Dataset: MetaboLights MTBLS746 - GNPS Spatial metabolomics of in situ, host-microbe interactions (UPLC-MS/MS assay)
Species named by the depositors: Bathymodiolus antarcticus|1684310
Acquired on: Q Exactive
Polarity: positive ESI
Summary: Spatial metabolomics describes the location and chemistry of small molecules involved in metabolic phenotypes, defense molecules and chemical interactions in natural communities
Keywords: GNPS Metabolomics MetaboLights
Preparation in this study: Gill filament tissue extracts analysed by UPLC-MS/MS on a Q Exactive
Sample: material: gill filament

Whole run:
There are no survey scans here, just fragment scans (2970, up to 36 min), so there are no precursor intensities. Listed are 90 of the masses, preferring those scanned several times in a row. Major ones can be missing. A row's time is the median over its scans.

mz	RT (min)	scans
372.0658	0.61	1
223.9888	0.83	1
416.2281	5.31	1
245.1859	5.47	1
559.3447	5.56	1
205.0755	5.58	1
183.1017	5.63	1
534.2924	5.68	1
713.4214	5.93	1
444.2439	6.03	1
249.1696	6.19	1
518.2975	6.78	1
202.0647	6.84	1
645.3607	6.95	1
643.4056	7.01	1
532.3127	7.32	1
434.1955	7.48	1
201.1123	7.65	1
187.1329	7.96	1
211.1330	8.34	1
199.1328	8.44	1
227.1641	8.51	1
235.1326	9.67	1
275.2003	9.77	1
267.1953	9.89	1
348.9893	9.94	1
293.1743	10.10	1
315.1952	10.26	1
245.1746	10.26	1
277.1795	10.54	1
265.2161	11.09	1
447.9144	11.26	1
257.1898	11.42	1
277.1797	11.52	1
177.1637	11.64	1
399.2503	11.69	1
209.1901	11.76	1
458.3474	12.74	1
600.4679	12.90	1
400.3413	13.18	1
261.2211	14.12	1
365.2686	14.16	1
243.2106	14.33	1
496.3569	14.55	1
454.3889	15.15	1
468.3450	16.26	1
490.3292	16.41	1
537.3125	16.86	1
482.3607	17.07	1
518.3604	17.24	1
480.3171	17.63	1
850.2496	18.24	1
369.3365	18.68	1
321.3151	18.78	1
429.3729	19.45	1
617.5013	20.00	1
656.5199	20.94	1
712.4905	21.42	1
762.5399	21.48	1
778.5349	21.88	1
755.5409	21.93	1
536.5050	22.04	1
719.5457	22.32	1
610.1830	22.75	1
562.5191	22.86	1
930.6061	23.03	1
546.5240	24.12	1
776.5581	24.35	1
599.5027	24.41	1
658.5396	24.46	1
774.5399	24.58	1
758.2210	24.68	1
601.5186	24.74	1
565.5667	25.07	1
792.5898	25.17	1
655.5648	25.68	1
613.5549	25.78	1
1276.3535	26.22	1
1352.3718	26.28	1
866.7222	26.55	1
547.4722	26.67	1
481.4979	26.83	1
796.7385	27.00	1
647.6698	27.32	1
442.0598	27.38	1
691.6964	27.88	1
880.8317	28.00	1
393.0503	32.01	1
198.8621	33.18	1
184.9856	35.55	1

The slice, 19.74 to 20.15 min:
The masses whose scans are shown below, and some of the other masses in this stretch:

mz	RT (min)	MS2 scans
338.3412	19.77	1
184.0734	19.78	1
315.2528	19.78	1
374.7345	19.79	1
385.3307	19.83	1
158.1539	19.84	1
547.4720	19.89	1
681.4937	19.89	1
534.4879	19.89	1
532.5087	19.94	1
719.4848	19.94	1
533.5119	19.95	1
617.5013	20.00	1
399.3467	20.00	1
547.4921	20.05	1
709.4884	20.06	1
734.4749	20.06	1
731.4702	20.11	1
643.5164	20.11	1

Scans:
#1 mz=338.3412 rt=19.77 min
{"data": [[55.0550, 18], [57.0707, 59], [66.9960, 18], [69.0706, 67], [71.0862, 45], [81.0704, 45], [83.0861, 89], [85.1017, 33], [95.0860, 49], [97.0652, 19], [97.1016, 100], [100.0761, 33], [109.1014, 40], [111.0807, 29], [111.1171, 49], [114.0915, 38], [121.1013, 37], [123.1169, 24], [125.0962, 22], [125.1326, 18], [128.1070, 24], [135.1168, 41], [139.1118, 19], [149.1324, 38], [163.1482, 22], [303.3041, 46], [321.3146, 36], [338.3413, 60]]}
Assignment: Likely formula C22H43NO ([M+H]+, ion C22H44NO+). Class: Fatty Acyls.
Peak assignments: m/z 338.3413 C22H44NO+ (precursor); m/z 163.1482 C12H19+; m/z 149.1324 C11H17+; m/z 139.1118 C9H15O+ (loss of C13H29N); m/z 135.1168 C10H15+; m/z 128.1070 C7H14NO+; m/z 125.1326 C9H17+; m/z 125.0962 C8H13O+; m/z 123.1169 C9H15+; m/z 121.1013 C9H13+; m/z 114.0915 C6H12NO+; m/z 111.1171 C8H15+; m/z 111.0807 C7H11O+; m/z 109.1014 C8H13+; m/z 100.0761 C5H10NO+; m/z 97.1016 C7H13+; m/z 97.0652 C6H9O+; m/z 95.0860 C7H11+; m/z 85.1017 C6H13+; m/z 83.0861 C6H11+; m/z 81.0704 C6H9+; m/z 71.0862 C5H11+; m/z 69.0706 C5H9+; m/z 57.0707 C4H9+; m/z 55.0550 C4H7+

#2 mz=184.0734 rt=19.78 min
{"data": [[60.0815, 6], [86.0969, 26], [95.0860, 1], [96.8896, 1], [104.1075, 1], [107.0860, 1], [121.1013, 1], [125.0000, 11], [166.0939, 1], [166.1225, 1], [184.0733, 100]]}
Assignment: Ion formula C5H15NO4P+; adduct and structure open.
Peak assignments: m/z 184.0733 C5H15NO4P+ (precursor); m/z 125.0000 C2H6O4P+ (loss of C3H9N); m/z 86.0969 C5H12N+ (loss of H3PO4); m/z 60.0815 C3H10N+ (loss of C2H5O4P)
Chance of each structure for C5H14NO4P [M]+: Phosphocholine, C[N+](C)(C)CCOP(=O)([O-])O, p=0.47; other, p=0.53

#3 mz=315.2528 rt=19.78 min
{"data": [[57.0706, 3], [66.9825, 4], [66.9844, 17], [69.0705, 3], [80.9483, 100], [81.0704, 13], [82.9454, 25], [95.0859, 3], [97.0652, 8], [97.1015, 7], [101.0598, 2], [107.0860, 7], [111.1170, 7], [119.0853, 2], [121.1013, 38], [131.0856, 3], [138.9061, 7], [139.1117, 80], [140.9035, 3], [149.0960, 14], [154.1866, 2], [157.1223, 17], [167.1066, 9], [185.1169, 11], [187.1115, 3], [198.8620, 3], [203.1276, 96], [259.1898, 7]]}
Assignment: Likely formula C18H34O4 ([M+H]+, ion C18H35O4+). Class: Fatty Acyls.
Peak assignments: m/z 203.1276 C10H19O4+ (loss of C8H16); m/z 185.1169 C10H17O3+ (loss of C8H18O); m/z 167.1066 C10H15O2+; m/z 157.1223 C9H17O2+ (loss of C9H18O2); m/z 149.0960 C10H13O+; m/z 139.1117 C9H15O+ (loss of C9H20O3); m/z 121.1013 C9H13+; m/z 111.1170 C8H15+; m/z 107.0860 C8H11+; m/z 97.1015 C7H13+; m/z 97.0652 C6H9O+; m/z 81.0704 C6H9+
Chance of each structure for C18H34O4 [M+H]+: Dibutyl sebacate, CCCCOC(=O)CCCCCCCCC(=O)OCCCC, p=0.28; bis(2-methylpropyl) decanedioate, CC(C)COC(=O)CCCCCCCCC(=O)OCC(C)C, p=0.06; 1-O-butyl 10-O-(2-methylpropyl) decanedioate, CCCCOC(=O)CCCCCCCCC(=O)OCC(C)C, p=0.03; other, p=0.63

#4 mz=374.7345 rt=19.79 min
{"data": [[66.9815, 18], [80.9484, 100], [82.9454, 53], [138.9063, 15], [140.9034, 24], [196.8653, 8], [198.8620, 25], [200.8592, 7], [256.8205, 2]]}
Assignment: Likely inorganic or metal-containing ion.

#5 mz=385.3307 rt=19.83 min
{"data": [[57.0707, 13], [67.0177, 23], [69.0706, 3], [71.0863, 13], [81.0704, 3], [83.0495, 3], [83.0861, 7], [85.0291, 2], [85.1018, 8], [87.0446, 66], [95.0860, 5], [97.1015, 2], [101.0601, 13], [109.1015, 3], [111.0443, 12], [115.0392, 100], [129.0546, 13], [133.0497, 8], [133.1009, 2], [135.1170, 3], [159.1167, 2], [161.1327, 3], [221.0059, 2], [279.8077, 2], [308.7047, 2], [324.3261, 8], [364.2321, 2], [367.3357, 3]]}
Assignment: Likely formula C23H44O4 ([M+H]+, ion C23H45O4+). Class: Fatty Acyls.
Peak assignments: m/z 133.0497 C5H9O4+; m/z 129.0546 C6H9O3+; m/z 115.0392 C5H7O3+; m/z 111.0443 C6H7O2+; m/z 101.0601 C5H9O2+; m/z 95.0860 C7H11+; m/z 87.0446 C4H7O2+; m/z 85.1018 C6H13+; m/z 83.0861 C6H11+; m/z 71.0863 C5H11+; m/z 67.0177 C4H3O+; m/z 57.0707 C4H9+

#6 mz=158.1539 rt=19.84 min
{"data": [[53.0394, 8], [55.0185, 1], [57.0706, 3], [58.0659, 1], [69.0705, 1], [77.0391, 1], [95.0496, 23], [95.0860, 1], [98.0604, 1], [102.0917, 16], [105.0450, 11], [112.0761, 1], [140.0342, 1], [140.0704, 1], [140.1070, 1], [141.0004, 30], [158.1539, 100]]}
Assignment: Likely formula C9H19NO ([M+H]+, ion C9H20NO+).

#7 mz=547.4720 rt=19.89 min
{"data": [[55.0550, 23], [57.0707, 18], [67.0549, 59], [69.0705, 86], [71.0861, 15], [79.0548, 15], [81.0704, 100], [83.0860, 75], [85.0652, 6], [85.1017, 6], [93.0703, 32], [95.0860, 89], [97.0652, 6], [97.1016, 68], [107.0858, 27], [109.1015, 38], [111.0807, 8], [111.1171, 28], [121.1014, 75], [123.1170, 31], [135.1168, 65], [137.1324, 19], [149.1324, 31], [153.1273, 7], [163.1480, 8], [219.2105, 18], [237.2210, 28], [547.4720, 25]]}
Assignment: Ion formula C35H63O4+; adduct and structure open. Class: Glycerolipids.
Peak assignments: m/z 547.4720 C35H63O4+ (precursor); m/z 237.2210 C16H29O+; m/z 219.2105 C16H27+; m/z 163.1480 C12H19+; m/z 153.1273 C10H17O+; m/z 149.1324 C11H17+; m/z 137.1324 C10H17+; m/z 135.1168 C10H15+; m/z 123.1170 C9H15+; m/z 121.1014 C9H13+; m/z 111.1171 C8H15+; m/z 111.0807 C7H11O+; m/z 109.1015 C8H13+; m/z 107.0858 C8H11+; m/z 97.1016 C7H13+; m/z 97.0652 C6H9O+; m/z 95.0860 C7H11+; m/z 93.0703 C7H9+; m/z 85.1017 C6H13+; m/z 85.0652 C5H9O+; m/z 83.0860 C6H11+; m/z 81.0704 C6H9+; m/z 79.0548 C6H7+; m/z 71.0861 C5H11+; m/z 69.0705 C5H9+; m/z 67.0549 C5H7+; m/z 57.0707 C4H9+; m/z 55.0550 C4H7+

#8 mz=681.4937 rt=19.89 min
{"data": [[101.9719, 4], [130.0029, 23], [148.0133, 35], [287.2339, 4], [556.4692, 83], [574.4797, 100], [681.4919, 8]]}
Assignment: Ion formula probably C36H71N2NaO6P+. Another ion of the same compound would help confirm this.

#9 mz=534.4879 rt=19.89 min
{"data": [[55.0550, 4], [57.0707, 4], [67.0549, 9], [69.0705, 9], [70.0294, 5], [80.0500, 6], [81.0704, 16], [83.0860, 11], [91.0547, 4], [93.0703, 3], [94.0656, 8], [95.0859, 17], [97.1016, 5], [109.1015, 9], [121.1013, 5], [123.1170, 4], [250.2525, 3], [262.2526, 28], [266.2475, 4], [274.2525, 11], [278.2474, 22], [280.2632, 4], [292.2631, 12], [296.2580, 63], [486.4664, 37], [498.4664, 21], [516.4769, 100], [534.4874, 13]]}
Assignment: Ion formula probably C34H64NO3+.

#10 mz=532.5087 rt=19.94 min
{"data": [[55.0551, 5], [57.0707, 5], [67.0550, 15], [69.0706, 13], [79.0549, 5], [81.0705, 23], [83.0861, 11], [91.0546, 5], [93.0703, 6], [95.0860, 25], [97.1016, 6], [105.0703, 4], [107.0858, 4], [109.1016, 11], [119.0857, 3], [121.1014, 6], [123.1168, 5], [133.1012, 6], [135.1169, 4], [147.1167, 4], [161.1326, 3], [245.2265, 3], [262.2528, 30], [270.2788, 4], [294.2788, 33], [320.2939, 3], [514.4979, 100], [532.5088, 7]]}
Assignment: Ion formula C35H66NO2+; adduct and structure open.

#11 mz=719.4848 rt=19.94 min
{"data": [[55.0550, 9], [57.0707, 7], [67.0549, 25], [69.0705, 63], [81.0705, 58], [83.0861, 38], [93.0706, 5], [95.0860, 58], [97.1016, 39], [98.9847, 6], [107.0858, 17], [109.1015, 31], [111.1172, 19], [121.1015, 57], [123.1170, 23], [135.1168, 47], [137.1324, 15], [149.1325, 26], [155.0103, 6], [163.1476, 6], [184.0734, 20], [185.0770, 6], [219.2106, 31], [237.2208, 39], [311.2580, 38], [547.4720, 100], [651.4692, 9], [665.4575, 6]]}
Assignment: Ion formula probably C38H72O10P+.
Peak assignments: m/z 665.4575 C38H66O7P+ (loss of 3 H2O); m/z 547.4720 C35H63O4+ (loss of C3H9O6P); m/z 311.2580 C19H35O3+; m/z 219.2106 C16H27+; m/z 163.1476 C12H19+; m/z 155.0103 C3H8O5P+; m/z 149.1325 C11H17+; m/z 137.1324 C10H17+; m/z 135.1168 C10H15+; m/z 123.1170 C9H15+; m/z 121.1015 C9H13+; m/z 111.1172 C8H15+; m/z 109.1015 C8H13+; m/z 107.0858 C8H11+; m/z 98.9847 H4O4P+; m/z 97.1016 C7H13+; m/z 95.0860 C7H11+; m/z 93.0706 C7H9+; m/z 83.0861 C6H11+; m/z 81.0705 C6H9+; m/z 69.0705 C5H9+; m/z 67.0549 C5H7+; m/z 57.0707 C4H9+; m/z 55.0550 C4H7+

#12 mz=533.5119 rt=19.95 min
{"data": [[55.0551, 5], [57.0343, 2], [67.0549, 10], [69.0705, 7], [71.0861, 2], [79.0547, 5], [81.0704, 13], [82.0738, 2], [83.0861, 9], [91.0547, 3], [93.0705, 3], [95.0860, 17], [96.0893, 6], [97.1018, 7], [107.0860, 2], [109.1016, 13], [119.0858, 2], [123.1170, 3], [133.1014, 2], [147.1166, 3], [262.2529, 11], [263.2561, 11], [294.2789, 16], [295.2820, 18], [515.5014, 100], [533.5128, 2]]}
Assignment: Ion formula C35H66NO2+; adduct and structure open. The selected precursor is its M+1 isotope peak.

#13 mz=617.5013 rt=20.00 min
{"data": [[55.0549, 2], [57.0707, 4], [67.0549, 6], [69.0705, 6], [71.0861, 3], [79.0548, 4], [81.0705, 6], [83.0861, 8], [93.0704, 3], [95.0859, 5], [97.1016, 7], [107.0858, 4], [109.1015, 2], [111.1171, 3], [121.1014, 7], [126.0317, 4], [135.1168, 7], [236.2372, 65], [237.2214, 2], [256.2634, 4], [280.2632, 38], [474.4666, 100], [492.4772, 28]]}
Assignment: Likely formula C34H69N2O5P ([M+H]+, ion C34H70N2O5P+).

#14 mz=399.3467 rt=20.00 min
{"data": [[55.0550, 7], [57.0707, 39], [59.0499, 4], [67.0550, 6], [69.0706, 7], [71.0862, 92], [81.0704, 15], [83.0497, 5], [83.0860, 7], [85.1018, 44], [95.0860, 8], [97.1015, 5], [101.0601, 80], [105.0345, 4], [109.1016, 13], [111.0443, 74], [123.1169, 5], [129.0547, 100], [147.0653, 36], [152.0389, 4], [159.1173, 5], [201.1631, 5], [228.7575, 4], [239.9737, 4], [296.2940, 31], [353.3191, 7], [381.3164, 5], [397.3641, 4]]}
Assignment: Likely formula C24H46O4 ([M+H]+, ion C24H47O4+). Class: Fatty Acyls.
Peak assignments: m/z 159.1173 C12H15+; m/z 147.0653 C6H11O4+; m/z 129.0547 C6H9O3+; m/z 123.1169 C9H15+; m/z 111.0443 C6H7O2+; m/z 109.1016 C8H13+; m/z 101.0601 C5H9O2+; m/z 97.1015 C7H13+; m/z 95.0860 C7H11+; m/z 85.1018 C6H13+; m/z 83.0860 C6H11+; m/z 83.0497 C5H7O+; m/z 81.0704 C6H9+; m/z 71.0862 C5H11+; m/z 69.0706 C5H9+; m/z 67.0550 C5H7+; m/z 57.0707 C4H9+; m/z 55.0550 C4H7+
Chance of each structure for C24H46O4 [M+H]+: bis(7-methyloctyl) hexanedioate, CC(C)CCCCCCOC(=O)CCCCC(=O)OCCCCCCC(C)C, p=0.16; dinonyl hexanedioate, CCCCCCCCCOC(=O)CCCCC(=O)OCCCCCCCCC, p=0.03; other, p=0.81

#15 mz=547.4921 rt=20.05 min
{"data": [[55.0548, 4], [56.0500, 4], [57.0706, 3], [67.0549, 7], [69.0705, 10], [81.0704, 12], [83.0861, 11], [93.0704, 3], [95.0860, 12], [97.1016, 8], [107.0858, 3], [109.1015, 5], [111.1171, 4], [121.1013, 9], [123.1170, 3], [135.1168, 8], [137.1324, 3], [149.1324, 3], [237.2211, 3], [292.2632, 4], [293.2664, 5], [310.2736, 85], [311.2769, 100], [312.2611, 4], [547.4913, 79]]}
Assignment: By mass alone: 135.1168 C10H15+, 121.1013 C9H13+, 97.1016 C7H13+, 95.0860 C7H11+, 83.0861 C6H11+, 81.0704 C6H9+, 69.0705 C5H9+, 67.0549 C5H7+.

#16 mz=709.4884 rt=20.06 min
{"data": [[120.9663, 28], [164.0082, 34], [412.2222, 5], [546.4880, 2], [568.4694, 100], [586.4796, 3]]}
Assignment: Ion formula C37H71N2NaO7P+; adduct and structure open.

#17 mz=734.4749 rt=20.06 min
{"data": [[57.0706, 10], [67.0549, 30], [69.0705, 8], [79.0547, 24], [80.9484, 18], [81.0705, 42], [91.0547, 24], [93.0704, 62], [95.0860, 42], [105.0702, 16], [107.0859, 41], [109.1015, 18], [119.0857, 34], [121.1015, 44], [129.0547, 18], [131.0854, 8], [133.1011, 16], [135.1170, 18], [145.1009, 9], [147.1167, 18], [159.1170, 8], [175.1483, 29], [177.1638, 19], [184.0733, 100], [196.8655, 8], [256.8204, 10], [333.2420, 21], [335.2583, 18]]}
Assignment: Ion formula C41H69NO8P+; adduct and structure open.
Peak assignments: m/z 335.2583 C21H35O3+; m/z 184.0733 C5H15NO4P+; m/z 177.1638 C13H21+; m/z 175.1483 C13H19+; m/z 159.1170 C12H15+; m/z 147.1167 C11H15+; m/z 145.1009 C11H13+; m/z 135.1170 C10H15+; m/z 133.1011 C10H13+; m/z 131.0854 C10H11+; m/z 129.0547 C6H9O3+; m/z 121.1015 C9H13+; m/z 119.0857 C9H11+; m/z 109.1015 C8H13+; m/z 107.0859 C8H11+; m/z 105.0702 C8H9+; m/z 95.0860 C7H11+; m/z 93.0704 C7H9+; m/z 91.0547 C7H7+; m/z 81.0705 C6H9+; m/z 79.0547 C6H7+; m/z 69.0705 C5H9+; m/z 67.0549 C5H7+; m/z 57.0706 C4H9+

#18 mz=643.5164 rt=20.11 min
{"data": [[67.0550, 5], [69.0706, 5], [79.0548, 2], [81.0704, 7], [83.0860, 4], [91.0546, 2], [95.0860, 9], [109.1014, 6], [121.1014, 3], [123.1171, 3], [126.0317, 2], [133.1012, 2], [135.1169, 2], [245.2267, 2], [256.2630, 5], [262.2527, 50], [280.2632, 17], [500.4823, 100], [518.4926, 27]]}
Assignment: Likely formula C36H71N2O5P ([M+H]+, ion C36H72N2O5P+).

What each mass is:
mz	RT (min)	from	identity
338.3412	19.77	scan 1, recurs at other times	probably C22H43NO [M+H]+ (perhaps background, or a peak's tail)
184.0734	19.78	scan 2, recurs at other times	C5H15NO4P+ (perhaps background, or a peak's tail)
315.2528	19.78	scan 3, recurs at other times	probably C18H34O4 [M+H]+ (perhaps background, or a peak's tail)
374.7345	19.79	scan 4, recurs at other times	probably an inorganic or metal-containing ion (perhaps background, or a peak's tail)
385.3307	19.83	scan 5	probably C23H44O4 [M+H]+
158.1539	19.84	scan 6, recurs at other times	probably C9H19NO [M+H]+ (perhaps background, or a peak's tail)
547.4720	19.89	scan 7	C35H63O4+
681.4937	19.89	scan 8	tentatively C36H71N2NaO6P+
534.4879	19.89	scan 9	tentatively C34H64NO3+
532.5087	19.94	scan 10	probably C35H66NO2+
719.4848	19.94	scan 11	tentatively C38H72O10P+
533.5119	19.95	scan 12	perhaps an isotope peak of C35H66NO2+
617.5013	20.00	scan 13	probably C34H69N2O5P [M+H]+
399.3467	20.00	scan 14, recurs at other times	probably C24H46O4 [M+H]+ (perhaps background, or a peak's tail)
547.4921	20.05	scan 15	not assigned
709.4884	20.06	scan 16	probably C37H71N2NaO7P+
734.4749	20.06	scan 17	C41H69NO8P+
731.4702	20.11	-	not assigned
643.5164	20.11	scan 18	probably C36H71N2O5P [M+H]+